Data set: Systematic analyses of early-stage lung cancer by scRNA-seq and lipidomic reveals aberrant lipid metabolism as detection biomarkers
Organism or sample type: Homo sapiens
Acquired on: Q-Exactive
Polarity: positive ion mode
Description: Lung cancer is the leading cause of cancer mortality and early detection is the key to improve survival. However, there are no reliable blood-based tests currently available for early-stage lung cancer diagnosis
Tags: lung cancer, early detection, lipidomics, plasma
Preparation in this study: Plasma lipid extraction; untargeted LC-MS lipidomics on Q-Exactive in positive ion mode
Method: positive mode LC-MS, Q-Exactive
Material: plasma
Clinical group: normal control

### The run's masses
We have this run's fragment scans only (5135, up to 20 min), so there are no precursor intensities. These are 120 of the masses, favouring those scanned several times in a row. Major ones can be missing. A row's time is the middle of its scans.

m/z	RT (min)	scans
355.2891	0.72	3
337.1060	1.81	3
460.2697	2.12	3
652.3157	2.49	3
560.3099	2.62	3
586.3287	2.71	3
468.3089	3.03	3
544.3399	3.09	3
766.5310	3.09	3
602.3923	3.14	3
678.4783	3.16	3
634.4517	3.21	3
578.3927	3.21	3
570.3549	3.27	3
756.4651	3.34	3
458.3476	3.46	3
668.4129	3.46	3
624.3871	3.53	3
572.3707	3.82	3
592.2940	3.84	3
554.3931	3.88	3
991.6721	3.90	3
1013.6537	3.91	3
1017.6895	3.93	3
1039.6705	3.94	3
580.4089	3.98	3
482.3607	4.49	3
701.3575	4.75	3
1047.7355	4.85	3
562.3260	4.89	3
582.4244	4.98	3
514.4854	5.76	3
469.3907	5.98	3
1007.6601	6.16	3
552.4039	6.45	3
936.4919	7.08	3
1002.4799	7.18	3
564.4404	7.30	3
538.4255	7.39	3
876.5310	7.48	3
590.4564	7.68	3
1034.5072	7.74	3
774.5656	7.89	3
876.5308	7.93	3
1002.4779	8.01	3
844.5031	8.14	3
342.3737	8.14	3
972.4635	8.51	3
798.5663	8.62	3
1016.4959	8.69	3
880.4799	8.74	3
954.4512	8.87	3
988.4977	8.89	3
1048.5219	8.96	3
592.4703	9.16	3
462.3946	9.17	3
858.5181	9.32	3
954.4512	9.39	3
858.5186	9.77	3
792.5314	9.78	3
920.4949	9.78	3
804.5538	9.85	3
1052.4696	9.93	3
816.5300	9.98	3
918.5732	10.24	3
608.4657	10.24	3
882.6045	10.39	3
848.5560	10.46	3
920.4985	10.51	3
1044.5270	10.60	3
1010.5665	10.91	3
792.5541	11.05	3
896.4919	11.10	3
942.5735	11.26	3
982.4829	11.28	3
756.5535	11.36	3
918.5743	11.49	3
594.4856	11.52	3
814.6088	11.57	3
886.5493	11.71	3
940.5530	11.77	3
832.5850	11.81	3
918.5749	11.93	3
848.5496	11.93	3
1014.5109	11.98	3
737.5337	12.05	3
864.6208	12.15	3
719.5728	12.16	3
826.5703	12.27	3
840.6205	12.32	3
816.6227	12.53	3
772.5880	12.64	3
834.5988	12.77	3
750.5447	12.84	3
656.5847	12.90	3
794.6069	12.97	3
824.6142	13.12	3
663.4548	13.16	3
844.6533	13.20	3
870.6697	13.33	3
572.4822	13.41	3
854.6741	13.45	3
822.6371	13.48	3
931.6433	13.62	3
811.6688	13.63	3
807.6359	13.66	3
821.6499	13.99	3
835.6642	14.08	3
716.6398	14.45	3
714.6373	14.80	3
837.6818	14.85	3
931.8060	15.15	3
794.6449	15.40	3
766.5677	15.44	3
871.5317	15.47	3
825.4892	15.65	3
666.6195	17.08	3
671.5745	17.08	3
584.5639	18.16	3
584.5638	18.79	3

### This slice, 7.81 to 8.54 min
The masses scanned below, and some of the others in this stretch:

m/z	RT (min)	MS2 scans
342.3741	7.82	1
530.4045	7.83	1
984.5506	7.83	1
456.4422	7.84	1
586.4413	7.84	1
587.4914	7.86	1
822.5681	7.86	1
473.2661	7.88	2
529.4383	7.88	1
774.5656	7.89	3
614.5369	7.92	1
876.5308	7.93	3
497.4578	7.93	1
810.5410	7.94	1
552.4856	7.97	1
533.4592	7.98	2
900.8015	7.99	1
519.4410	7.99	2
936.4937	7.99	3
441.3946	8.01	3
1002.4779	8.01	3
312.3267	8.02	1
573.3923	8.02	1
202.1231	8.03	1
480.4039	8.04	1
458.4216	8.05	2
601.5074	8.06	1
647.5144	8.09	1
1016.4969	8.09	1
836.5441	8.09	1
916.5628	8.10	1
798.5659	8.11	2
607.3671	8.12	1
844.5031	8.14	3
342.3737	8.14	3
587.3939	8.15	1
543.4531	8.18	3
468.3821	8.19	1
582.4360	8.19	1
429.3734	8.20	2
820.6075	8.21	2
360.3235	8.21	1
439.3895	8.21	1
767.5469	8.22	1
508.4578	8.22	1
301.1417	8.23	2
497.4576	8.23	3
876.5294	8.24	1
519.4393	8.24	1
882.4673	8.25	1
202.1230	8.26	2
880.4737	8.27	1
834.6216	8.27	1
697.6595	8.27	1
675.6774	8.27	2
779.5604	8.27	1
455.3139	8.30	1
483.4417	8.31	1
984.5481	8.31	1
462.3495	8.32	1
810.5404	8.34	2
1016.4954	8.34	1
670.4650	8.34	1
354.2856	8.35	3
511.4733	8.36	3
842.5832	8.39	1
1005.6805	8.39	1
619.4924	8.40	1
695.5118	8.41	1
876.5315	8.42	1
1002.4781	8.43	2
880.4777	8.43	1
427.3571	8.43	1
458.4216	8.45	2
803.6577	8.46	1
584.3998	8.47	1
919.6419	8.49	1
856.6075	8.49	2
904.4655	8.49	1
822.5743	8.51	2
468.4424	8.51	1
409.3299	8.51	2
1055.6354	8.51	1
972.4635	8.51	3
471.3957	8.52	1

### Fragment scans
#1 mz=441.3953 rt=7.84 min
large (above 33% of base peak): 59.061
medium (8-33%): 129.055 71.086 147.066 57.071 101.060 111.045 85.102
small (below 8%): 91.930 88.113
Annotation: Likely formula C27H52O4 ([M+H]+, ion C27H53O4+). (p = 0.90). Likely class: Fatty Acyls.
Assigned peaks:
- 57.071: C4H9+
- 71.086: C5H11+
- 85.102: C6H13+
- 101.060: C5H9O2+
- 111.045: C6H7O2+
- 129.055: C6H9O3+
- 147.066: C6H11O4+
Ranked candidates for C27H52O4 [M+H]+:
- CCCCCCCCCCCCCOC(=O)CCCCC(=O)OCCCCCCCC (in silico) (0.14)
- other (0.86)

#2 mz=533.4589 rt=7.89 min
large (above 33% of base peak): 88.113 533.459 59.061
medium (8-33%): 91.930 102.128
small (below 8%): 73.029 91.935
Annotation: Tentative composition C32H62NaO4+. This ion alone may not settle the call. Much of the strong signal is not assigned to this ion.

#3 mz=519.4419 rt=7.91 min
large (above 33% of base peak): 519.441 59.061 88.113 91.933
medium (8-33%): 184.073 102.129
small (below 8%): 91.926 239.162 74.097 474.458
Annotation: Ion formula C31H60NaO4+; adduct and structure open. This ion alone may not settle the call. Much of the strong signal is not assigned to this ion.

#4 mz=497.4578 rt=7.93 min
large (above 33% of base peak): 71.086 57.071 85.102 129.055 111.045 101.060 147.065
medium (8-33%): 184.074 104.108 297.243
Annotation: Small ions: 104.108 C5H14NO+, 85.102 C6H13+, 71.086 C5H11+, 57.071 C4H9+. No confident formula. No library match.

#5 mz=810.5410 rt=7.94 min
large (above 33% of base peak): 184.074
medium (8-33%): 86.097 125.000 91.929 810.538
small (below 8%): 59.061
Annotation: Small ions: 86.097 C5H12N+, 59.061 C2H7N2+. No confident formula. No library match.

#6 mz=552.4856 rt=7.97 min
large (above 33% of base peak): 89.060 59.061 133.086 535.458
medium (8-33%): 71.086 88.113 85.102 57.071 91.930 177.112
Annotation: Ion formula C30H66NO7+; adduct and structure open. (p = 0.91).
Assigned peaks:
- 57.071: C4H9+
- 71.086: C5H11+
- 85.102: C6H13+
- 535.458: C30H63O7+ (loss of NH3)

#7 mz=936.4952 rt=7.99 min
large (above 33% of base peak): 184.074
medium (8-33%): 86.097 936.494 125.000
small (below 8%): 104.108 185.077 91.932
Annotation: Small ions: 104.108 C5H14NO+, 86.097 C5H12N+. No confident formula. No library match.

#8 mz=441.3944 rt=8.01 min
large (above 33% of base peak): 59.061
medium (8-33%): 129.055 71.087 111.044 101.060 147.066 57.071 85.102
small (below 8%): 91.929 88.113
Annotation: Likely formula C27H52O4 ([M+H]+, ion C27H53O4+). (p = 0.90). Likely class: Fatty Acyls.
Assigned peaks:
- 57.071: C4H9+
- 71.087: C5H11+
- 85.102: C6H13+
- 101.060: C5H9O2+
- 111.044: C6H7O2+
- 129.055: C6H9O3+
- 147.066: C6H11O4+
Ranked candidates for C27H52O4 [M+H]+:
- CCCCCCCCCCCCCOC(=O)CCCCC(=O)OCCCCCCCC (in silico) (0.14)
- other (0.86)

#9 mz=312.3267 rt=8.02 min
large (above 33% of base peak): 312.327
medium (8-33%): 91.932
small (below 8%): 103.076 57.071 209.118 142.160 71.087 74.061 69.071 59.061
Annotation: Tentative composition C20H42NO+.

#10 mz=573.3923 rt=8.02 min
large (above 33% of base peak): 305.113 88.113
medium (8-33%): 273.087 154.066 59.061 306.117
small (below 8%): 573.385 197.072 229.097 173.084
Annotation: Small ions: 88.113 C5H14N+, 59.061 C2H7N2+. No confident formula. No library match.

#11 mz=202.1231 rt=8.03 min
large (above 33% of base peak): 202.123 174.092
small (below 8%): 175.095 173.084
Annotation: Tentatively 6-ethoxy-2,4-dimethylquinoline, CCOc1ccc2nc(C)cc(C)c2c1 (C13H15NO, [M+H]+). (p = 0.66).
Assigned peaks:
- 174.092: C11H12NO+ (loss of C2H4)
- 202.123: C13H16NO+ precursor
Ranked candidates for C13H15NO [M+H]+:
- 6-ethoxy-2,4-dimethylquinoline, CCOc1ccc2nc(C)cc(C)c2c1 (0.66)
- other (0.34)

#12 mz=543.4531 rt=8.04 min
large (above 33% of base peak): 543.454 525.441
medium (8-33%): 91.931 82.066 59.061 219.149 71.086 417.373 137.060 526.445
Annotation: Small ions: 82.066 C5H8N+, 71.086 C5H11+, 59.061 C2H7N2+. No confident formula. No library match.

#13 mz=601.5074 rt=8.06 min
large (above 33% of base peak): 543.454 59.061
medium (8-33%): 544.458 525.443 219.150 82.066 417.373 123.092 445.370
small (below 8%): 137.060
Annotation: Small ions: 123.092 C7H11N2+, 82.066 C5H8N+, 59.061 C2H7N2+. No confident formula. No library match.

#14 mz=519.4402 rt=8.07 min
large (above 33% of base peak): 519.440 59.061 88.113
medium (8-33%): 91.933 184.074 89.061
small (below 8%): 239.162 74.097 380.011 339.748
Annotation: Ion formula C31H60NaO4+; adduct and structure open. This ion alone may not settle the call. Much of the strong signal is not assigned to this ion.

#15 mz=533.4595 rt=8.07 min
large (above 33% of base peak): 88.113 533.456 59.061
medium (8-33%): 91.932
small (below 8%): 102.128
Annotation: Small ions: 88.113 C5H14N+, 59.061 C2H7N2+. No confident formula. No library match.

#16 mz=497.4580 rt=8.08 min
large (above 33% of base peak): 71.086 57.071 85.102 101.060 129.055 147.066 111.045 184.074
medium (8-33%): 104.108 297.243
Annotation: Small ions: 104.108 C5H14NO+, 85.102 C6H13+, 71.086 C5H11+, 57.071 C4H9+. No confident formula. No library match.

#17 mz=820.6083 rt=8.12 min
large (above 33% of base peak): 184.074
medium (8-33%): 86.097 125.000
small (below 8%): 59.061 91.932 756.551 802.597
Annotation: Small ions: 86.097 C5H12N+, 59.061 C2H7N2+. No confident formula. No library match.

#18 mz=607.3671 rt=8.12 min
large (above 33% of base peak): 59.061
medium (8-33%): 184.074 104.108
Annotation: Small ions: 104.108 C5H14NO+, 59.061 C2H7N2+. No confident formula. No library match.

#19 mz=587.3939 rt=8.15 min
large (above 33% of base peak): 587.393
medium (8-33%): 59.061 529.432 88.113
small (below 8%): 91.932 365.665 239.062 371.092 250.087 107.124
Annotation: Tentative composition C33H56NaO7+. This ion alone may not settle the call.

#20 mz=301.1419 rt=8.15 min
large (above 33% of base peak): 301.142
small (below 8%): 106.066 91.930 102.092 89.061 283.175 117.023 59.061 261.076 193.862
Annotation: Small ions: 106.066 C7H8N+, 89.061 C4H9O2+, 59.061 C2H7N2+. No confident formula. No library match.

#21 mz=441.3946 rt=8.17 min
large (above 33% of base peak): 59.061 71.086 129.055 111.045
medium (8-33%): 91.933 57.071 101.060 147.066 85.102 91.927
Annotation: Likely formula C27H52O4 ([M+H]+, ion C27H53O4+). (p = 0.89). Likely class: Fatty Acyls.
Assigned peaks:
- 57.071: C4H9+
- 71.086: C5H11+
- 85.102: C6H13+
- 101.060: C5H9O2+
- 111.045: C6H7O2+
- 129.055: C6H9O3+
- 147.066: C6H11O4+
Ranked candidates for C27H52O4 [M+H]+:
- CCCCCCCCCCCCCOC(=O)CCCCC(=O)OCCCCCCCC (in silico) (0.14)
- other (0.86)

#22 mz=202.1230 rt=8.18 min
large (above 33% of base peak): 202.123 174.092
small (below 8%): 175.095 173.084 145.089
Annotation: Tentatively 6-ethoxy-2,4-dimethylquinoline, CCOc1ccc2nc(C)cc(C)c2c1 (C13H15NO, [M+H]+). (p = 0.67).
Assigned peaks:
- 174.092: C11H12NO+ (loss of C2H4)
- 202.123: C13H16NO+ precursor
Ranked candidates for C13H15NO [M+H]+:
- 6-ethoxy-2,4-dimethylquinoline, CCOc1ccc2nc(C)cc(C)c2c1 (0.67)
- other (0.33)

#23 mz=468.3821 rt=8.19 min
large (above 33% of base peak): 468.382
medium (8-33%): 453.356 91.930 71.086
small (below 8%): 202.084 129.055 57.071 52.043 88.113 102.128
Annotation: Small ions: 102.128 C6H16N+, 88.113 C5H14N+, 71.086 C5H11+, 57.071 C4H9+. No confident formula. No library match.

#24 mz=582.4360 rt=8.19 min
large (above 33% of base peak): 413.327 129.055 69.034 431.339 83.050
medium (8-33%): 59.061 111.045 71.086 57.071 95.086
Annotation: Tentative composition C33H60NO7+. (p = 0.50).
Assigned peaks:
- 57.071: C4H9+
- 69.034: C4H5O+
- 71.086: C5H11+
- 83.050: C5H7O+
- 95.086: C7H11+
- 111.045: C6H7O2+
- 129.055: C6H9O3+
- 413.327: C24H45O5+
- 431.339: C24H47O6+

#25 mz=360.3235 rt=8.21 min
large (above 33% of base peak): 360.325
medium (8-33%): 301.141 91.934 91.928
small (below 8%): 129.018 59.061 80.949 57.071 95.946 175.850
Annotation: Ion formula C22H43NNaO+; adduct and structure open. This ion alone may not settle the call.

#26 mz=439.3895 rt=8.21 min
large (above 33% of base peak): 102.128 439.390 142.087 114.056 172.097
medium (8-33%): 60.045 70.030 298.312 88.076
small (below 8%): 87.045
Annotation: Candidate ion formulas, none certain: C26H51N2O3+, score 0.65. If right, neutral C26H50N2O3, [M+H]+. Under C26H51N2O3+: peaks explained: 298.312 C19H40NO+, 172.097 C8H14NO3+, 142.087 C7H12NO2+, 114.056 C5H8NO2+, 102.128 C6H16N+, 88.076 C4H10NO+, 87.045 C4H7O2+, 70.030 C3H4NO+, 60.045 C2H6NO+. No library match.

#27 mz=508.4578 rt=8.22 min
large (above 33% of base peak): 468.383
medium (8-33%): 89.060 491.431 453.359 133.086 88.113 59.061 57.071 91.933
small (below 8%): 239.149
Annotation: Likely formula C28H58O6 ([M+NH4]+, ion C28H62NO6+). Much of the strong signal is not assigned to this ion.

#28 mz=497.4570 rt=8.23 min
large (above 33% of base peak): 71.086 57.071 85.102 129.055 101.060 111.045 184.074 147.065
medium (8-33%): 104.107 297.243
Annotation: Small ions: 104.107 C5H14NO+, 85.102 C6H13+, 71.086 C5H11+, 57.071 C4H9+. No confident formula. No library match.

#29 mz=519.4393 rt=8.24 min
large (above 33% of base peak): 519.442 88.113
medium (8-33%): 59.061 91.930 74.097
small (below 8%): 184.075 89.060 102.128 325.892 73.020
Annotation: Ion formula C31H60NaO4+; adduct and structure open. This ion alone may not settle the call. Much of the strong signal is not assigned to this ion.

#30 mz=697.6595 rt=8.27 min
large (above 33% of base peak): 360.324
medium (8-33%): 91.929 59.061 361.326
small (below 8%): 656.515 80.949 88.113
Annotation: Tentative composition C44H86N2NaO2+. (p = 0.64).
Assigned peaks:
- 59.061: C2H7N2+
- 360.324: C22H43NNaO+

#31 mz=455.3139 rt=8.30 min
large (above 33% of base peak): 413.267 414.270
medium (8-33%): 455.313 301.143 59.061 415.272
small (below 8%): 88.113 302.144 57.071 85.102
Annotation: Tentative composition C27H44NaO4+. (p = 0.58).
Assigned peaks:
- 301.143: C16H22NaO4+
- 413.267: C24H38NaO4+ (loss of C3H6)
- 455.313: C27H44NaO4+ precursor
Ranked candidates for C27H44O4 [M+Na]+:
- 1-O-hexadecyl 2-O-propan-2-yl benzene-1,2-dicarboxylate, CCCCCCCCCCCCCCCCOC(=O)c1ccccc1C(=O)OC(C)C (0.29)
- other (0.71)

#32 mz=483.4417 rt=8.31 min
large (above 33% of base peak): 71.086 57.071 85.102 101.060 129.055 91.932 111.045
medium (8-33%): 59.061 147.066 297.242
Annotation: Likely formula C30H58O4 ([M+H]+, ion C30H59O4+). (p = 0.97). Likely class: Fatty Acyls.
Assigned peaks:
- 57.071: C4H9+
- 71.086: C5H11+
- 85.102: C6H13+
- 101.060: C5H9O2+
- 111.045: C6H7O2+
- 129.055: C6H9O3+
- 147.066: C6H11O4+
- 297.242: C18H33O3+
Ranked candidates for C30H58O4 [M+H]+:
- bis(10-methylundecyl) hexanedioate, CC(C)CCCCCCCCCOC(=O)CCCCC(=O)OCCCCCCCCCC(C)C (0.24)
- didodecyl hexanedioate, CCCCCCCCCCCCOC(=O)CCCCC(=O)OCCCCCCCCCCCC (0.09)
- bis(2-ethyldecyl) hexanedioate, CCCCCCCCC(CC)COC(=O)CCCCC(=O)OCC(CC)CCCCCCCC (0.05)
- bis(2-butyloctyl) hexanedioate, CCCCCCC(CCCC)COC(=O)CCCCC(=O)OCC(CCCC)CCCCCC (0.04)
- other (0.58)

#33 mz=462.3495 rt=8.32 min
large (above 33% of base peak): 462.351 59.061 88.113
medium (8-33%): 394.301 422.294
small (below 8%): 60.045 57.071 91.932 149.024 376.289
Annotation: Small ions: 88.113 C5H14N+, 60.045 C2H6NO+, 59.061 C2H7N2+, 57.071 C4H9+. Candidate ion formulas, none certain: C30H44N3O+, score 0.13. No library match.

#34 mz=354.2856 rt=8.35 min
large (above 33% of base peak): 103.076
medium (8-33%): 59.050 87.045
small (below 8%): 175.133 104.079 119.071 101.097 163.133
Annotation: Likely formula C17H36O6 ([M+NH4]+, ion C17H40NO6+). (p = 0.95). Likely class: Organooxygen compounds.
Assigned peaks:
- 59.050: C3H7O+
- 87.045: C4H7O2+
- 103.076: C5H11O2+
- 175.133: C9H19O3+
Ranked candidates for C17H36O6 [M+NH4]+:
- CCCCOCCOCCOCOCCOCCOCCCC (0.42)
- other (0.58)

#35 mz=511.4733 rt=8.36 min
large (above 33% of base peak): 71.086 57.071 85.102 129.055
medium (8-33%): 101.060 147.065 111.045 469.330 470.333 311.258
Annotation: Ion formula C32H63O4+; adduct and structure open. (p = 0.99). Likely class: Fatty Acyls.
Assigned peaks:
- 57.071: C4H9+
- 71.086: C5H11+
- 85.102: C6H13+
- 101.060: C5H9O2+
- 111.045: C6H7O2+
- 129.055: C6H9O3+
- 147.065: C6H11O4+
- 311.258: C19H35O3+

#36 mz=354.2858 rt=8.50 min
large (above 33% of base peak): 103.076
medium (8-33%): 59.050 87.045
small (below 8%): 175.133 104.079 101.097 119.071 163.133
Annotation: Likely formula C17H36O6 ([M+NH4]+, ion C17H40NO6+). (p = 0.95). Likely class: Organooxygen compounds.
Assigned peaks:
- 59.050: C3H7O+
- 87.045: C4H7O2+
- 103.076: C5H11O2+
- 175.133: C9H19O3+
Ranked candidates for C17H36O6 [M+NH4]+:
- CCCCOCCOCCOCOCCOCCOCCCC (0.42)
- other (0.58)

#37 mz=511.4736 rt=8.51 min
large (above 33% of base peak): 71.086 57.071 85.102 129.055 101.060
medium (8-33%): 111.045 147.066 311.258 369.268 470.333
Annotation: Ion formula C32H63O4+; adduct and structure open. (p = 0.99). Likely class: Fatty Acyls.
Assigned peaks:
- 57.071: C4H9+
- 71.086: C5H11+
- 85.102: C6H13+
- 101.060: C5H9O2+
- 111.045: C6H7O2+
- 129.055: C6H9O3+
- 147.066: C6H11O4+
- 311.258: C19H35O3+

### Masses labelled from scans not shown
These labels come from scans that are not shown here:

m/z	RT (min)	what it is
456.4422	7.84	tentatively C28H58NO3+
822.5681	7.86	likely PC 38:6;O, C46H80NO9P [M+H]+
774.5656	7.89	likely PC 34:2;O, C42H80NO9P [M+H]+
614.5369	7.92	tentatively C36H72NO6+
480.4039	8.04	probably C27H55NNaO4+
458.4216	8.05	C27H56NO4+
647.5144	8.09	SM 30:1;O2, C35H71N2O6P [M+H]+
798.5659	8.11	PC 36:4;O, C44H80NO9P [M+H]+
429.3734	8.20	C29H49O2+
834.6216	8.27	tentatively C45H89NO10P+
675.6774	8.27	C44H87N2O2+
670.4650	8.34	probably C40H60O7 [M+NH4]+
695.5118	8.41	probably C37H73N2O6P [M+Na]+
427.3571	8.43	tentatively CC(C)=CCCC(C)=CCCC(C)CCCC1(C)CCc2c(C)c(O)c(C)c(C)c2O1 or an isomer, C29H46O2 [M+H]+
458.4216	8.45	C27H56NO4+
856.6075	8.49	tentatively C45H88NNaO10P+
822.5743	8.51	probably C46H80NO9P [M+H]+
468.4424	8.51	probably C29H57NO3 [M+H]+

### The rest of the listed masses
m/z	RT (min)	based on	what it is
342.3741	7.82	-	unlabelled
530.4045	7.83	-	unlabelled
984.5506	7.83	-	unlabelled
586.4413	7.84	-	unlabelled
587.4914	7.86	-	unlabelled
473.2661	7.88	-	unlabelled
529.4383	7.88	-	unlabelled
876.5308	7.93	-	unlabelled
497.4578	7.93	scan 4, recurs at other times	unlabelled (perhaps background, or a peak's tail)
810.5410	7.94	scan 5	unlabelled
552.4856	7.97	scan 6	C30H66NO7+
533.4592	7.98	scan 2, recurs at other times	tentatively C32H62NaO4+ (the spectrum may be mixed) (perhaps background, or a peak's tail)
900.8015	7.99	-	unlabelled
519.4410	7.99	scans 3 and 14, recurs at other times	probably C31H60NaO4+ (the spectrum may be mixed) (perhaps background, or a peak's tail)
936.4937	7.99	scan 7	unlabelled
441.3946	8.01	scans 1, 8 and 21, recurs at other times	probably C27H52O4 [M+H]+ (perhaps background, or a peak's tail)
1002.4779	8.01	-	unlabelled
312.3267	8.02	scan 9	tentatively C20H42NO+
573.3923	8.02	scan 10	unlabelled
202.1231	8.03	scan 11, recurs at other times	tentatively 6-ethoxy-2,4-dimethylquinoline, C13H15NO [M+H]+ (perhaps background, or a peak's tail)
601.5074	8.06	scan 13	unlabelled
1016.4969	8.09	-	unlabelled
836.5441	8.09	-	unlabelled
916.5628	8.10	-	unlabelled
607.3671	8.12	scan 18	unlabelled
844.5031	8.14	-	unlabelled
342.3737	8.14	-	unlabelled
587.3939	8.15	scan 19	tentatively C33H56NaO7+
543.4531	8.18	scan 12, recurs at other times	unlabelled (perhaps background, or a peak's tail)
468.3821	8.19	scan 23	unlabelled
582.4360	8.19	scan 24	tentatively C33H60NO7+
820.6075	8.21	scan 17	unlabelled
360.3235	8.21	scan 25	probably C22H43NNaO+
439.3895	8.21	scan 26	unlabelled
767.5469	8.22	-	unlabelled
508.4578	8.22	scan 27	probably C28H58O6 [M+NH4]+ (the spectrum may be mixed)
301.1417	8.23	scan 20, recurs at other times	unlabelled (perhaps background, or a peak's tail)
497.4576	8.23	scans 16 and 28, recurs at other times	unlabelled (perhaps background, or a peak's tail)
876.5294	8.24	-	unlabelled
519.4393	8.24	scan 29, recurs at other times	probably C31H60NaO4+ (the spectrum may be mixed) (perhaps background, or a peak's tail)
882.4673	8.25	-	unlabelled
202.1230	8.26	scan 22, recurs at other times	tentatively 6-ethoxy-2,4-dimethylquinoline, C13H15NO [M+H]+ (perhaps background, or a peak's tail)
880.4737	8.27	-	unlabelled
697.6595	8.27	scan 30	tentatively C44H86N2NaO2+
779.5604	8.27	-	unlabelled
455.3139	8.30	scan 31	tentatively C27H44NaO4+
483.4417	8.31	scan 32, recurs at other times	probably C30H58O4 [M+H]+ (perhaps background, or a peak's tail)
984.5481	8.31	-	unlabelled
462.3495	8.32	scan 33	unlabelled
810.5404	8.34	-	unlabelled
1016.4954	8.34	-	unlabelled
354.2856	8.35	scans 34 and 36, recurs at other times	probably C17H36O6 [M+NH4]+ (perhaps background, or a peak's tail)
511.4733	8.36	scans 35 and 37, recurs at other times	C32H63O4+ (perhaps background, or a peak's tail)
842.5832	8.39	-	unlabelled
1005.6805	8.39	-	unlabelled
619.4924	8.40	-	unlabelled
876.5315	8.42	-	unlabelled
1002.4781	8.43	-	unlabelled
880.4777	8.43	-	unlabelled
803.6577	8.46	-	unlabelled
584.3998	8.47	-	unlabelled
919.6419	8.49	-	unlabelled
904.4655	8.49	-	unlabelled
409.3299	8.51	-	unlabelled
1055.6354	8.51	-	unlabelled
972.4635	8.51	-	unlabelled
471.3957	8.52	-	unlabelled